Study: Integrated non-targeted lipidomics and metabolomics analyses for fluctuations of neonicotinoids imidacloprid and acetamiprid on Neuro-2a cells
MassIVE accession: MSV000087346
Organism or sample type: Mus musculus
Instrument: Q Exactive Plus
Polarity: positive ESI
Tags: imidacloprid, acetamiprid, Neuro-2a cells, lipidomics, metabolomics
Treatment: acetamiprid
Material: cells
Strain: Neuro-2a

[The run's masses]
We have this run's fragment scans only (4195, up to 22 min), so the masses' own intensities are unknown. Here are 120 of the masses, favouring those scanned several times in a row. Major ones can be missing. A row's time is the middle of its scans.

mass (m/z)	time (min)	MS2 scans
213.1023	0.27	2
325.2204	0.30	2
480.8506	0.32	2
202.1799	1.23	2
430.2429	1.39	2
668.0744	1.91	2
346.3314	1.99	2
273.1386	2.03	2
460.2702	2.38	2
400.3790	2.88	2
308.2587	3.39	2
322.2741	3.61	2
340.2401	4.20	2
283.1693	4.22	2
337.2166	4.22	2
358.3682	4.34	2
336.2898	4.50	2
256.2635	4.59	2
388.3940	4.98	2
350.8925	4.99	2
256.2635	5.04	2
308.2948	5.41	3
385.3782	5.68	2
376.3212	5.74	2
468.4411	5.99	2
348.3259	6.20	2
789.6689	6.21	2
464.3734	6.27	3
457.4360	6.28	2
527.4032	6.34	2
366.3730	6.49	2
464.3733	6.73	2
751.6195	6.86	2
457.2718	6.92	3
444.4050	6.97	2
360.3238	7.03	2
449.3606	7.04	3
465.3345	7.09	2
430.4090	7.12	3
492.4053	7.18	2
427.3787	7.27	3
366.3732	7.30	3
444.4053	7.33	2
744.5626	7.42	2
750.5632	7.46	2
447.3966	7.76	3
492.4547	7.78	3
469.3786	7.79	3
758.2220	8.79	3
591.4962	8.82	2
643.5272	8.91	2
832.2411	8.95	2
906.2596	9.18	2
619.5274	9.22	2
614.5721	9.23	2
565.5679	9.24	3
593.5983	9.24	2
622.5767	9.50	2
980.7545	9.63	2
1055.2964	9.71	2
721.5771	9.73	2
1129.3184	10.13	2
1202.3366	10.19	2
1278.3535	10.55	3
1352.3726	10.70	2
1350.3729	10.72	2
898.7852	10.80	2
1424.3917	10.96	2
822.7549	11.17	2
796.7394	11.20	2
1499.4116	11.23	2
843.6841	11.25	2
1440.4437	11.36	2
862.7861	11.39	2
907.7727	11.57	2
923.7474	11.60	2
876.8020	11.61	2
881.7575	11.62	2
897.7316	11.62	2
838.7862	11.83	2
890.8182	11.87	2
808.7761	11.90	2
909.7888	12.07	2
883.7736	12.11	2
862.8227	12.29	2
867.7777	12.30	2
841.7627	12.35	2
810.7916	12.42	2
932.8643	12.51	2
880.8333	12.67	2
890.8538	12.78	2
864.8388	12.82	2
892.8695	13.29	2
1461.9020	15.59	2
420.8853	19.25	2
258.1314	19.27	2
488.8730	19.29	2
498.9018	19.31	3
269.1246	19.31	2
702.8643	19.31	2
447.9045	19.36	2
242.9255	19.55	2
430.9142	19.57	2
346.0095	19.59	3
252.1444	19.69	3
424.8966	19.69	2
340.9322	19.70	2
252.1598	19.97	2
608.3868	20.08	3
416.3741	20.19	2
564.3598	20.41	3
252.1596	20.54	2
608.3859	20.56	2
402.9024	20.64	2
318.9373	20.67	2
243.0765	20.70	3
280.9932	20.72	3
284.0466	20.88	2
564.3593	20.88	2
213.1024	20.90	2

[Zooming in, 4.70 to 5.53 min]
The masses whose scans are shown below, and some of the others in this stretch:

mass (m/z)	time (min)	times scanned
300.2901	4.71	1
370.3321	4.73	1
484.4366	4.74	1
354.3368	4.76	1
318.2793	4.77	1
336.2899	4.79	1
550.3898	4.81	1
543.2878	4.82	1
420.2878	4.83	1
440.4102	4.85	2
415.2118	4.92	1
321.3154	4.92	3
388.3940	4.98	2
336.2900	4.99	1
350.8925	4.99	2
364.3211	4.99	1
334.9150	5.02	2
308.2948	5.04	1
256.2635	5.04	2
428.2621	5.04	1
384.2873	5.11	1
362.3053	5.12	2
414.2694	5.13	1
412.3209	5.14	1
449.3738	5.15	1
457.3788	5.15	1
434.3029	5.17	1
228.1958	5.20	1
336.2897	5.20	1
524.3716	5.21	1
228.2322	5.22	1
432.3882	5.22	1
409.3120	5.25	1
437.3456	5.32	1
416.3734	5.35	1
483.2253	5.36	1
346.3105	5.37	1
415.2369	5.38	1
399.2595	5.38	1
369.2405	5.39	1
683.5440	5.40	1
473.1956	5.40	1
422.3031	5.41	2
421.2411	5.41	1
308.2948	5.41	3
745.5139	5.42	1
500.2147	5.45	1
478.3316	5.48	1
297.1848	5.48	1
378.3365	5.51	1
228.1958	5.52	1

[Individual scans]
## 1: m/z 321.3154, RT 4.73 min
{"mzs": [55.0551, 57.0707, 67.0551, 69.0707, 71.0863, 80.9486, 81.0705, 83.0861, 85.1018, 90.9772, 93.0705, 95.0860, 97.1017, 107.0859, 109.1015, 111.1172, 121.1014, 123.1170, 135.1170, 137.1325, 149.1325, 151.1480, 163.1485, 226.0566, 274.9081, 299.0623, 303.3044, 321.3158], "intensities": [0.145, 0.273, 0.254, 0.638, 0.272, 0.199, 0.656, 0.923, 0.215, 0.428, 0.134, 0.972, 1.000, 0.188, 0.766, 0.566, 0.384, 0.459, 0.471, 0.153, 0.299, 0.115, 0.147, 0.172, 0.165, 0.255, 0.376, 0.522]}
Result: Composition C22H41O+; not identified further. A better scan would help confirm this.
Fragment ions:
  321.3158 C22H41O+ (precursor)
  163.1485 C12H19+
  151.1480 C11H19+
  149.1325 C11H17+
  137.1325 C10H17+
  135.1170 C10H15+
  121.1014 C9H13+
  111.1172 C8H15+
  109.1015 C8H13+
  107.0859 C8H11+
  97.1017 C7H13+
  95.0860 C7H11+
  93.0705 C7H9+
  85.1018 C6H13+
  83.0861 C6H11+
  81.0705 C6H9+
  71.0863 C5H11+
  69.0707 C5H9+
  67.0551 C5H7+
  57.0707 C4H9+
  55.0551 C4H7+

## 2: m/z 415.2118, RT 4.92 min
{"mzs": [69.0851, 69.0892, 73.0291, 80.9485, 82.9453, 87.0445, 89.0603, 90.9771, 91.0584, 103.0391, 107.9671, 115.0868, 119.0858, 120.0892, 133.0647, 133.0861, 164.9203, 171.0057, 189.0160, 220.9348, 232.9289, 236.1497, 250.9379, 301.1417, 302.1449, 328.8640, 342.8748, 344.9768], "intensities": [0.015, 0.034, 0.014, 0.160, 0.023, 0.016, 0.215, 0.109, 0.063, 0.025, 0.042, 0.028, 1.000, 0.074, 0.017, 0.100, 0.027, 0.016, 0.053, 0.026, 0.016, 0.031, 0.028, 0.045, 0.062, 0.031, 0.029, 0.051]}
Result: Composition C24H31O6+; not identified further.
Fragment ions:
  119.0858 C9H11+

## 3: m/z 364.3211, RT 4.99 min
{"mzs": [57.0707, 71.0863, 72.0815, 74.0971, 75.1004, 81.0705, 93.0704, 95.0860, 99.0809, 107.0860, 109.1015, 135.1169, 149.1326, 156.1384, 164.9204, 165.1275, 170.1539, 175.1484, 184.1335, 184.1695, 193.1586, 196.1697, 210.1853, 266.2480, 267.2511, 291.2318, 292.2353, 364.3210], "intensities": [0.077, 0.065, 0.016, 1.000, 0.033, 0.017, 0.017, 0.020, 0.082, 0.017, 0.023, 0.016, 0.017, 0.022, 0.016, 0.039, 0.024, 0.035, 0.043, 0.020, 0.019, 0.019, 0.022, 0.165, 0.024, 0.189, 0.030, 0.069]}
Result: Ion C23H42NO2+, likely [M+H]+ of C23H41NO2; structure open.
Fragment ions:
  364.3210 C23H42NO2+ (precursor)
  291.2318 C19H31O2+
  266.2480 C17H32NO+
  184.1335 C10H18NO2+
  99.0809 C6H11O+
  74.0971 C4H12N+
  71.0863 C5H11+
  57.0707 C4H9+

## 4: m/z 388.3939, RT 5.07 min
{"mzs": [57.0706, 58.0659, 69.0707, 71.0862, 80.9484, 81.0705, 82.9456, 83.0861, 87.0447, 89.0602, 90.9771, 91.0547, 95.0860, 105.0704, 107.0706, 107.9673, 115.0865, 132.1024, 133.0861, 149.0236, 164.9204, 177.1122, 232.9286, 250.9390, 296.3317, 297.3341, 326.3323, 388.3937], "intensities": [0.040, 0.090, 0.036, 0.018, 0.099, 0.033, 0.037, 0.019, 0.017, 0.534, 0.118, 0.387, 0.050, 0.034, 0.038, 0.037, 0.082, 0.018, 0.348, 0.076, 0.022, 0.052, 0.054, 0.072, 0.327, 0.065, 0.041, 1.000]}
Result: Composition C27H50N+; not identified further.

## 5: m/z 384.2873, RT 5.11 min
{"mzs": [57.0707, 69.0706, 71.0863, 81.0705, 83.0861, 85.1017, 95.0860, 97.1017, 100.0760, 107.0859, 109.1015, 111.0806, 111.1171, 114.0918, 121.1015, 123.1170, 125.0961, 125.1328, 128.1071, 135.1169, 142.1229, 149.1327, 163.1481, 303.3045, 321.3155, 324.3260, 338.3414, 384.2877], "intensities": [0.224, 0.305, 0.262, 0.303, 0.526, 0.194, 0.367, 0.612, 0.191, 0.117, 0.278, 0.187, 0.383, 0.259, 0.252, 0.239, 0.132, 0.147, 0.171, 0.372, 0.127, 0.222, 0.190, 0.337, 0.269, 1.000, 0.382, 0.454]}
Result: Ion C23H39NNaO2+, likely [M+Na]+ of C23H39NO2; structure open. Another ion of the same compound would help confirm this.
Fragment ions:
  384.2877 C23H39NNaO2+ (precursor)
  163.1481 C12H19+
  149.1327 C11H17+
  142.1229 C8H16NO+
  135.1169 C10H15+
  128.1071 C7H14NO+
  125.1328 C9H17+
  125.0961 C8H13O+
  121.1015 C9H13+
  114.0918 C6H12NO+
  111.1171 C8H15+
  111.0806 C7H11O+
  109.1015 C8H13+
  107.0859 C8H11+
  100.0760 C5H10NO+
  97.1017 C7H13+
  95.0860 C7H11+
  85.1017 C6H13+
  83.0861 C6H11+
  81.0705 C6H9+
  71.0863 C5H11+
  69.0706 C5H9+
  57.0707 C4H9+

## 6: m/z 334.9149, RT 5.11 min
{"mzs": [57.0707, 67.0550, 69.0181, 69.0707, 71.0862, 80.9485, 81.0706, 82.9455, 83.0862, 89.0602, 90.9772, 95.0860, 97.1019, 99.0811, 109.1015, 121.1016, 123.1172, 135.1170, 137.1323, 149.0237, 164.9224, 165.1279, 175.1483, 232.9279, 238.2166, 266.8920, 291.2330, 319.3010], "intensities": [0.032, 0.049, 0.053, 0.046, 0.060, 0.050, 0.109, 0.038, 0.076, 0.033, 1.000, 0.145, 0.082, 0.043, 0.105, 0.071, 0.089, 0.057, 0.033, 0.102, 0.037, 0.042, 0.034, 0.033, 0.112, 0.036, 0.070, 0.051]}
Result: Fragments with one fitting formula: 121.1016 C9H13+, 109.1015 C8H13+, 97.1019 C7H13+, 95.0860 C7H11+, 83.0862 C6H11+, 81.0706 C6H9+, 71.0862 C5H11+.

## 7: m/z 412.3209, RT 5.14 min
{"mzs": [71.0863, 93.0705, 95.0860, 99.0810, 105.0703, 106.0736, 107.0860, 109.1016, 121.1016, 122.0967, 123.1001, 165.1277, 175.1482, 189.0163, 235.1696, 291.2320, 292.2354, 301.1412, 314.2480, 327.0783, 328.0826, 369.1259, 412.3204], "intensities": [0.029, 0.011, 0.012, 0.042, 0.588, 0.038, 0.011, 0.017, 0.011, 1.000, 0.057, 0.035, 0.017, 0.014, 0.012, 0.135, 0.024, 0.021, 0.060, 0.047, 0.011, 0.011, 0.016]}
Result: Composition C27H42NO2+; not identified further.
Fragment ions:
  412.3204 C27H42NO2+ (precursor)
  314.2480 C21H32NO+
  291.2320 C19H31O2+
  122.0967 C8H12N+
  105.0703 C8H9+
  99.0810 C6H11O+

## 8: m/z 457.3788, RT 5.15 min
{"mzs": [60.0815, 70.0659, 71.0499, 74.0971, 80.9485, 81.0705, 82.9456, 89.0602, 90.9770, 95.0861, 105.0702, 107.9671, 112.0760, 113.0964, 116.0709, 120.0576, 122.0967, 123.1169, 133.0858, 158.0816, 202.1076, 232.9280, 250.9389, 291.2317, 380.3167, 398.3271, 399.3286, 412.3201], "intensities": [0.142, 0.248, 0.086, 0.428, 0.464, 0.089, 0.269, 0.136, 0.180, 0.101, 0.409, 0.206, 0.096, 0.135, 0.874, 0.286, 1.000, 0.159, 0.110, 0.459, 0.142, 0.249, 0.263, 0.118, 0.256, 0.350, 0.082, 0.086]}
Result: Fragments with one fitting formula: 158.0816 C7H12NO3+, 133.0858 C6H13O3+, 122.0967 C8H12N+, 116.0709 C5H10NO2+, 113.0964 C7H13O+, 112.0760 C6H10NO+, 105.0702 C8H9+, 95.0861 C7H11+, 89.0602 C4H9O2+, 81.0705 C6H9+, 74.0971 C4H12N+, 71.0499 C4H7O+, 70.0659 C4H8N+, 60.0815 C3H10N+. Possible markers: 70.0659 (proline immonium).

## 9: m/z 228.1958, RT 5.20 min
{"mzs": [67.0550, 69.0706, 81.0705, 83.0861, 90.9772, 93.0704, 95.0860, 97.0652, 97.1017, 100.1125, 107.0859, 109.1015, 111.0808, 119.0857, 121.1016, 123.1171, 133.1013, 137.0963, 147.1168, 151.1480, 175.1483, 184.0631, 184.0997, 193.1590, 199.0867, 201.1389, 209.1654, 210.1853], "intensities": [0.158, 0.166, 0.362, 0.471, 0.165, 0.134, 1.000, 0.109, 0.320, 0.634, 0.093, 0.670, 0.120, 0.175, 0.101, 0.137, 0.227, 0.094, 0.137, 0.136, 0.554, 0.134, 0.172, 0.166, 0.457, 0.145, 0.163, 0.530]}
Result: Composition C13H26NO2+; not identified further.
Fragment ions:
  210.1853 C13H24NO+
  193.1590 C13H21O+
  175.1483 C13H19+
  151.1480 C11H19+
  147.1168 C11H15+
  133.1013 C10H13+
  121.1016 C9H13+
  119.0857 C9H11+
  111.0808 C7H11O+
  109.1015 C8H13+
  107.0859 C8H11+
  100.1125 C6H14N+
  97.1017 C7H13+
  97.0652 C6H9O+
  95.0860 C7H11+
  93.0704 C7H9+
  83.0861 C6H11+
  81.0705 C6H9+
  69.0706 C5H9+
  67.0550 C5H7+

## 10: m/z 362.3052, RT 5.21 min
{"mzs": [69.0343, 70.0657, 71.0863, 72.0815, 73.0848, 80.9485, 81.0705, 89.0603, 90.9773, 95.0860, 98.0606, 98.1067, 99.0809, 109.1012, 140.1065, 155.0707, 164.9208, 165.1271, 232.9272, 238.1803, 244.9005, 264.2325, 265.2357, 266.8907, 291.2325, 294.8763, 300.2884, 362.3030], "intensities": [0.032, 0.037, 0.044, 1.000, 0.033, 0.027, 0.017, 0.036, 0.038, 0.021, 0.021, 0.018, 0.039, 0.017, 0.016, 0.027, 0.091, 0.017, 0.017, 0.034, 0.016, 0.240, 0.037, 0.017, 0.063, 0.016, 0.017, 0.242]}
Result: Comes out with scan 5, and together they fit one molecule, C23H39NO2, as [M+Na]+ there and [M+H]+ here. So this ion is probably C23H40NO2+.
Fragment ions:
  362.3030 C23H40NO2+ (precursor)
  291.2325 C19H31O2+
  264.2325 C17H30NO+
  72.0815 C4H10N+
  71.0863 C5H11+

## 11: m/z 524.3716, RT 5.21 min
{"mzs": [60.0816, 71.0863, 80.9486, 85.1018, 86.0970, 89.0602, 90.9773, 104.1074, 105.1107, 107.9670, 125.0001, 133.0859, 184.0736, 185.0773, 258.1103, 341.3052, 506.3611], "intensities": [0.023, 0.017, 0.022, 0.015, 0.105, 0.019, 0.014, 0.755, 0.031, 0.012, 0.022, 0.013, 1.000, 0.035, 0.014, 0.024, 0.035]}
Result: lysophosphatidylcholine; LPC 18:0; C26H54NO7P; [M+H]+.
Fragment ions:
  184.0736 C5H15NO4P+
  104.1074 C5H14NO+
  86.0970 C5H12N+

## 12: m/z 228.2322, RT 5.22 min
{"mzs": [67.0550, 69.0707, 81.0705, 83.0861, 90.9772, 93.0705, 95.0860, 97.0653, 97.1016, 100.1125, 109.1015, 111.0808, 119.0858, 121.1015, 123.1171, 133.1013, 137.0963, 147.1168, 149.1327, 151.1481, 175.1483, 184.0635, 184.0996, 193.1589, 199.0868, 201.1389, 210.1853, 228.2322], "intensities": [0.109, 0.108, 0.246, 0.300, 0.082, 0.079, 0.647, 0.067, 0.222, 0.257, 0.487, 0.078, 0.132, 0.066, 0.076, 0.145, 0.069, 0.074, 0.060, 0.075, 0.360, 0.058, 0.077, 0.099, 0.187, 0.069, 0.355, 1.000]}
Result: Ion C14H30NO+, likely [M+H]+ of C14H29NO; structure open.
Possible structures for C14H29NO [M+H]+ (probability):
  2-aminotetradec-3-en-1-ol, CCCCCCCCCCC=CC(N)CO: 27%
  none of these: 73%
Fragment ions:
  228.2322 C14H30NO+ (precursor)
  151.1481 C11H19+
  121.1015 C9H13+
  111.0808 C7H11O+
  109.1015 C8H13+
  100.1125 C6H14N+
  97.1016 C7H13+
  97.0653 C6H9O+
  95.0860 C7H11+
  93.0705 C7H9+
  83.0861 C6H11+
  81.0705 C6H9+
  69.0707 C5H9+
  67.0550 C5H7+

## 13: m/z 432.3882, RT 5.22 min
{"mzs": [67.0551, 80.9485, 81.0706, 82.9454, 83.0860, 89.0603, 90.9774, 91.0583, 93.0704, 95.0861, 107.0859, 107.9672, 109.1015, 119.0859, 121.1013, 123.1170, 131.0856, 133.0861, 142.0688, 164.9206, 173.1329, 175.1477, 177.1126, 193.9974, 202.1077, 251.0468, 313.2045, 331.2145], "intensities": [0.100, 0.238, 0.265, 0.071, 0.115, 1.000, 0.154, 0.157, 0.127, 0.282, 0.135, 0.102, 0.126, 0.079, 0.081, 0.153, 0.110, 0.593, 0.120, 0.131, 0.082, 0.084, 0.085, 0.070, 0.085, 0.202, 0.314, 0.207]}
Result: Fragments with one fitting formula: 173.1329 C13H17+, 133.0861 C6H13O3+, 131.0856 C10H11+, 121.1013 C9H13+, 119.0859 C9H11+, 109.1015 C8H13+, 107.0859 C8H11+, 95.0861 C7H11+, 93.0704 C7H9+, 89.0603 C4H9O2+, 83.0860 C6H11+, 81.0706 C6H9+. Possible markers: 133.0861 (polyethylene glycol unit), 89.0603 (polyethylene glycol unit).

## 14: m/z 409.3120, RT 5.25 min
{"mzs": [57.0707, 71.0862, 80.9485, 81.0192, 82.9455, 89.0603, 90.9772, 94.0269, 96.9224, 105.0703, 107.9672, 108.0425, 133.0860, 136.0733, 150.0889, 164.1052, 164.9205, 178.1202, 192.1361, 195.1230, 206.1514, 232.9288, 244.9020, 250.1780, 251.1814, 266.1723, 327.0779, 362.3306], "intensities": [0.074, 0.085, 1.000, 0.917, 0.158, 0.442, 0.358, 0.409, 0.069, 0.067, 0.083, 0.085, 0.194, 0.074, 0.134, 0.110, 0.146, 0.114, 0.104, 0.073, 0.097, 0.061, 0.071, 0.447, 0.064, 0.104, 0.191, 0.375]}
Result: Fragments with one fitting formula: 133.0860 C6H13O3+, 105.0703 C8H9+, 89.0603 C4H9O2+, 71.0862 C5H11+. Possible markers: 133.0860 (polyethylene glycol unit), 89.0603 (polyethylene glycol unit).

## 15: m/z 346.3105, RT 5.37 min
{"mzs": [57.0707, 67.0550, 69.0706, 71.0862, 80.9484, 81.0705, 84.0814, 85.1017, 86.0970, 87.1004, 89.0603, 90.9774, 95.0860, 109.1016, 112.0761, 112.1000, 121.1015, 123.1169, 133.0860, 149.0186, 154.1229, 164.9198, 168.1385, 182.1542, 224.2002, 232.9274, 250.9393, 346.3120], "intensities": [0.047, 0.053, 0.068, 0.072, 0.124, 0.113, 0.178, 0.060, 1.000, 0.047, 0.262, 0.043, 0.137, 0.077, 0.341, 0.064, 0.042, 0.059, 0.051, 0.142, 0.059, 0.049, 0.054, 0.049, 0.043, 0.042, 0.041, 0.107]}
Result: Tentatively the lipid FA 18:3 amide of piperidine (C23H39NO, [M+H]+).
Fragment ions:
  346.3120 C23H40NO+ (precursor)
  182.1542 C11H20NO+
  168.1385 C10H18NO+
  154.1229 C9H16NO+
  121.1015 C9H13+
  112.0761 C6H10NO+
  109.1016 C8H13+
  95.0860 C7H11+
  86.0970 C5H12N+
  85.1017 C6H13+
  84.0814 C5H10N+
  81.0705 C6H9+
  71.0862 C5H11+
  69.0706 C5H9+
  67.0550 C5H7+
  57.0707 C4H9+

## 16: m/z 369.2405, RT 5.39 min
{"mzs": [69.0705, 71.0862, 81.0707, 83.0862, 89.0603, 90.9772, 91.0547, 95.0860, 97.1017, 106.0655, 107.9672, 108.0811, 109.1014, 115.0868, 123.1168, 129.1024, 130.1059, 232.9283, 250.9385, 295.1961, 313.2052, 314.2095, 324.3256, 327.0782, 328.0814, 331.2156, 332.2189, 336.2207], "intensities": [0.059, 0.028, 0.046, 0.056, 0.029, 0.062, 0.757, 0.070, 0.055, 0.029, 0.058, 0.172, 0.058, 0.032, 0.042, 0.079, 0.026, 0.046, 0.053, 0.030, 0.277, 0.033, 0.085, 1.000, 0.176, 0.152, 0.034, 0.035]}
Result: Fragments with one fitting formula: 129.1024 C6H13N2O+, 109.1014 C8H13+, 108.0811 C7H10N+, 97.1017 C7H13+, 95.0860 C7H11+, 91.0547 C7H7+, 83.0862 C6H11+, 69.0705 C5H9+. Possible markers: 91.0547 (benzyl or tropylium).

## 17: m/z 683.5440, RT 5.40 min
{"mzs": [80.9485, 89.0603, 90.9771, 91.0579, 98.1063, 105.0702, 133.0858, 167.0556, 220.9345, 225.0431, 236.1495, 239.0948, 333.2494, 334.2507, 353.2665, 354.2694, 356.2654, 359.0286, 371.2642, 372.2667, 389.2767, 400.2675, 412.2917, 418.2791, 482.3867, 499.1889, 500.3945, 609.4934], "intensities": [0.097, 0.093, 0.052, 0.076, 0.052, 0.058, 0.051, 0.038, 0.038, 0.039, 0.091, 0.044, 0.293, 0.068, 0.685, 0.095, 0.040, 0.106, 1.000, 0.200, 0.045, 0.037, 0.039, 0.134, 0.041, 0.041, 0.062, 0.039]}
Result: Composition C38H76NaO8+; not identified further. Some main peaks are unassigned, so the spectrum may be mixed.

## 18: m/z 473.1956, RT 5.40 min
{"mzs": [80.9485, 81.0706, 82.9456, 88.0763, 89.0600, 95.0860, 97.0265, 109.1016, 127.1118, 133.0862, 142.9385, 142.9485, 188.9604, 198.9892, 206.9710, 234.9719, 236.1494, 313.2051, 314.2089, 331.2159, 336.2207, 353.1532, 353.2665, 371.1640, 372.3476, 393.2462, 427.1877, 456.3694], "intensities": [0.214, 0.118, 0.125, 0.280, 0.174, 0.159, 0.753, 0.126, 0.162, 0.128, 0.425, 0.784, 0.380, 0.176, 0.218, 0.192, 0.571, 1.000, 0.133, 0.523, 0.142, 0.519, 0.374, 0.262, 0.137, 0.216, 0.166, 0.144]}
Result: Fragments with one fitting formula: 133.0862 C6H13O3+, 127.1118 C8H15O+, 109.1016 C8H13+, 95.0860 C7H11+, 89.0600 C4H9O2+, 88.0763 C4H10NO+, 81.0706 C6H9+. Possible markers: 89.0600 (polyethylene glycol unit).

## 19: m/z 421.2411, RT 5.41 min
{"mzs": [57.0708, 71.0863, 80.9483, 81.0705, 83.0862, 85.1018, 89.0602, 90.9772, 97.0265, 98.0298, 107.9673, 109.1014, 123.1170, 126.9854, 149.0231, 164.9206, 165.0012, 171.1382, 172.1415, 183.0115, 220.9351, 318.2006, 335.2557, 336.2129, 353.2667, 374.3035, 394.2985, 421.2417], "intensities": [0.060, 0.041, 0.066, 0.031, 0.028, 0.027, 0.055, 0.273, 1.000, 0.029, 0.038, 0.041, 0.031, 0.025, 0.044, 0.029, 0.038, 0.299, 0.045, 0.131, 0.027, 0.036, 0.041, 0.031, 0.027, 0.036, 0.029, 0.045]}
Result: Fragments with one fitting formula: 171.1382 C10H19O2+, 89.0602 C4H9O2+.

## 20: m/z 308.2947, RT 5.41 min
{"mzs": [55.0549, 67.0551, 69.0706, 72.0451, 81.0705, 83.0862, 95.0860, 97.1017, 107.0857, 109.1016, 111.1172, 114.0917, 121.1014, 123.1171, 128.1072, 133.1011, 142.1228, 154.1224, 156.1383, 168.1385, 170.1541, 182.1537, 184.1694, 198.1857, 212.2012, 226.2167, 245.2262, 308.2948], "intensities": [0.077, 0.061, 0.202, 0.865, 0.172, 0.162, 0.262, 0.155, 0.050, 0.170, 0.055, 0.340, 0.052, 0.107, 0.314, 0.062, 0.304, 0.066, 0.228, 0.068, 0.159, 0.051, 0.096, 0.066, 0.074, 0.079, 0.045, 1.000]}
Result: Tentatively the lipid FA 18:2 amide of dimethylamine (C20H37NO, [M+H]+).
Fragment ions:
  308.2948 C20H38NO+ (precursor)
  245.2262 C18H29+
  226.2167 C14H28NO+
  212.2012 C13H26NO+
  198.1857 C12H24NO+
  184.1694 C11H22NO+
  182.1537 C11H20NO+
  170.1541 C10H20NO+
  168.1385 C10H18NO+
  156.1383 C9H18NO+
  154.1224 C9H16NO+
  142.1228 C8H16NO+
  133.1011 C10H13+
  128.1072 C7H14NO+
  121.1014 C9H13+
  114.0917 C6H12NO+
  111.1172 C8H15+
  109.1016 C8H13+
  107.0857 C8H11+
  97.1017 C7H13+
  95.0860 C7H11+
  83.0862 C6H11+
  81.0705 C6H9+
  72.0451 C3H6NO+
  69.0706 C5H9+
  67.0551 C5H7+
  55.0549 C4H7+

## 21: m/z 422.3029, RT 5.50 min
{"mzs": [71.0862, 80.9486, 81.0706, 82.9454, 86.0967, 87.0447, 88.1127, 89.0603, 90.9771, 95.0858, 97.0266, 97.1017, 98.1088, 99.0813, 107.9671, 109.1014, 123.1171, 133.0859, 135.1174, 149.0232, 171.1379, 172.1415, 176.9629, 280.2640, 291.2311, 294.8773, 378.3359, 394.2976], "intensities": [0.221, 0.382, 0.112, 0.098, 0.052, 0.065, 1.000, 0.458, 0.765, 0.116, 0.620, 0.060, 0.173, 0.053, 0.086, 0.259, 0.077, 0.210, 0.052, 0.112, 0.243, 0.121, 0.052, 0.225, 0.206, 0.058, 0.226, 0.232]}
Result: Tentative composition C23H45KNO3+. Another ion of the same compound would help confirm this.
Fragment ions:
  280.2640 C18H34NO+
  171.1379 C10H19O2+
  135.1174 C10H15+
  109.1014 C8H13+
  99.0813 C6H11O+
  97.1017 C7H13+
  95.0858 C7H11+
  88.1127 C5H14N+
  87.0447 C4H7O2+
  86.0967 C5H12N+
  81.0706 C6H9+
  71.0862 C5H11+

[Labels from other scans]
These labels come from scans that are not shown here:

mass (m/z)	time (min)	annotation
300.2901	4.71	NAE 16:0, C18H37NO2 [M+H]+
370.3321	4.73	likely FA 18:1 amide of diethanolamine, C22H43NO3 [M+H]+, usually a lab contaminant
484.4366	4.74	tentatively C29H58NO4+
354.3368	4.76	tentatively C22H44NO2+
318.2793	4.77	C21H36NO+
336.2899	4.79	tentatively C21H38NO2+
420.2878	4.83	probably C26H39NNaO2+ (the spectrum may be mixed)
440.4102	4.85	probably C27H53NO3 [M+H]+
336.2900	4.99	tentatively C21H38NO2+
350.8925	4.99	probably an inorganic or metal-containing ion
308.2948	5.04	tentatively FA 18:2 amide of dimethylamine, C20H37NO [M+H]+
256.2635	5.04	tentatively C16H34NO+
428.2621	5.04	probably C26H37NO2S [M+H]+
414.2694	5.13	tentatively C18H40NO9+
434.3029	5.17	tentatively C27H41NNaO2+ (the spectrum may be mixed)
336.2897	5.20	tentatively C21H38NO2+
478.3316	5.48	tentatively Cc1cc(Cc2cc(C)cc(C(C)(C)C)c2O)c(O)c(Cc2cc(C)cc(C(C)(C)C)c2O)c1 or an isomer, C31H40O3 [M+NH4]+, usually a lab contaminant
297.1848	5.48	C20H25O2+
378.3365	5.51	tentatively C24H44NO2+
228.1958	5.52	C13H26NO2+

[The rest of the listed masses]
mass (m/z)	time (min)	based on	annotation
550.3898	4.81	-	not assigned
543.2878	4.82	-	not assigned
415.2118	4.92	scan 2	C24H31O6+
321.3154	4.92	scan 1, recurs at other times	probably C22H41O+ (perhaps background, or a peak's tail)
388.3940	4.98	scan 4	probably C27H50N+
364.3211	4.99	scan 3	probably C23H41NO2 [M+H]+
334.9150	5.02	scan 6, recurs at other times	not assigned (perhaps background, or a peak's tail)
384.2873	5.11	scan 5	probably C23H39NO2 [M+Na]+
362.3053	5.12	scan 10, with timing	probably [M+H]+ of the molecule that gives 384.2873 (C23H39NO2)
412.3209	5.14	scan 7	C27H42NO2+
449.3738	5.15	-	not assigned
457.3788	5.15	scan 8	not assigned
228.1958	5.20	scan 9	C13H26NO2+
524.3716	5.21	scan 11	LPC 18:0, C26H54NO7P [M+H]+
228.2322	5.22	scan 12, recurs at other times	probably C14H29NO [M+H]+ (perhaps background, or a peak's tail)
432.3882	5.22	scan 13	not assigned
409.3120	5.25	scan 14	not assigned
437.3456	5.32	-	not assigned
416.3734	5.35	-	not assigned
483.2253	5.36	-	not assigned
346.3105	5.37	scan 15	tentatively FA 18:3 amide of piperidine, C23H39NO [M+H]+
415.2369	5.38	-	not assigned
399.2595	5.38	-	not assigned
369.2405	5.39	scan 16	not assigned
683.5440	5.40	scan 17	probably C38H76NaO8+ (the spectrum may be mixed)
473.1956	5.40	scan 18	not assigned
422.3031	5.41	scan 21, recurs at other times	tentatively C23H45KNO3+ (perhaps background, or a peak's tail)
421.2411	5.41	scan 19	not assigned
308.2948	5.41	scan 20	tentatively FA 18:2 amide of dimethylamine, C20H37NO [M+H]+
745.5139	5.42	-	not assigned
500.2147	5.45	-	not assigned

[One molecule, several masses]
- At 5.11 min, 2 masses probably come from one molecule, C23H39NO2: 384.2873 [M+Na]+ and 362.3053 [M+H]+.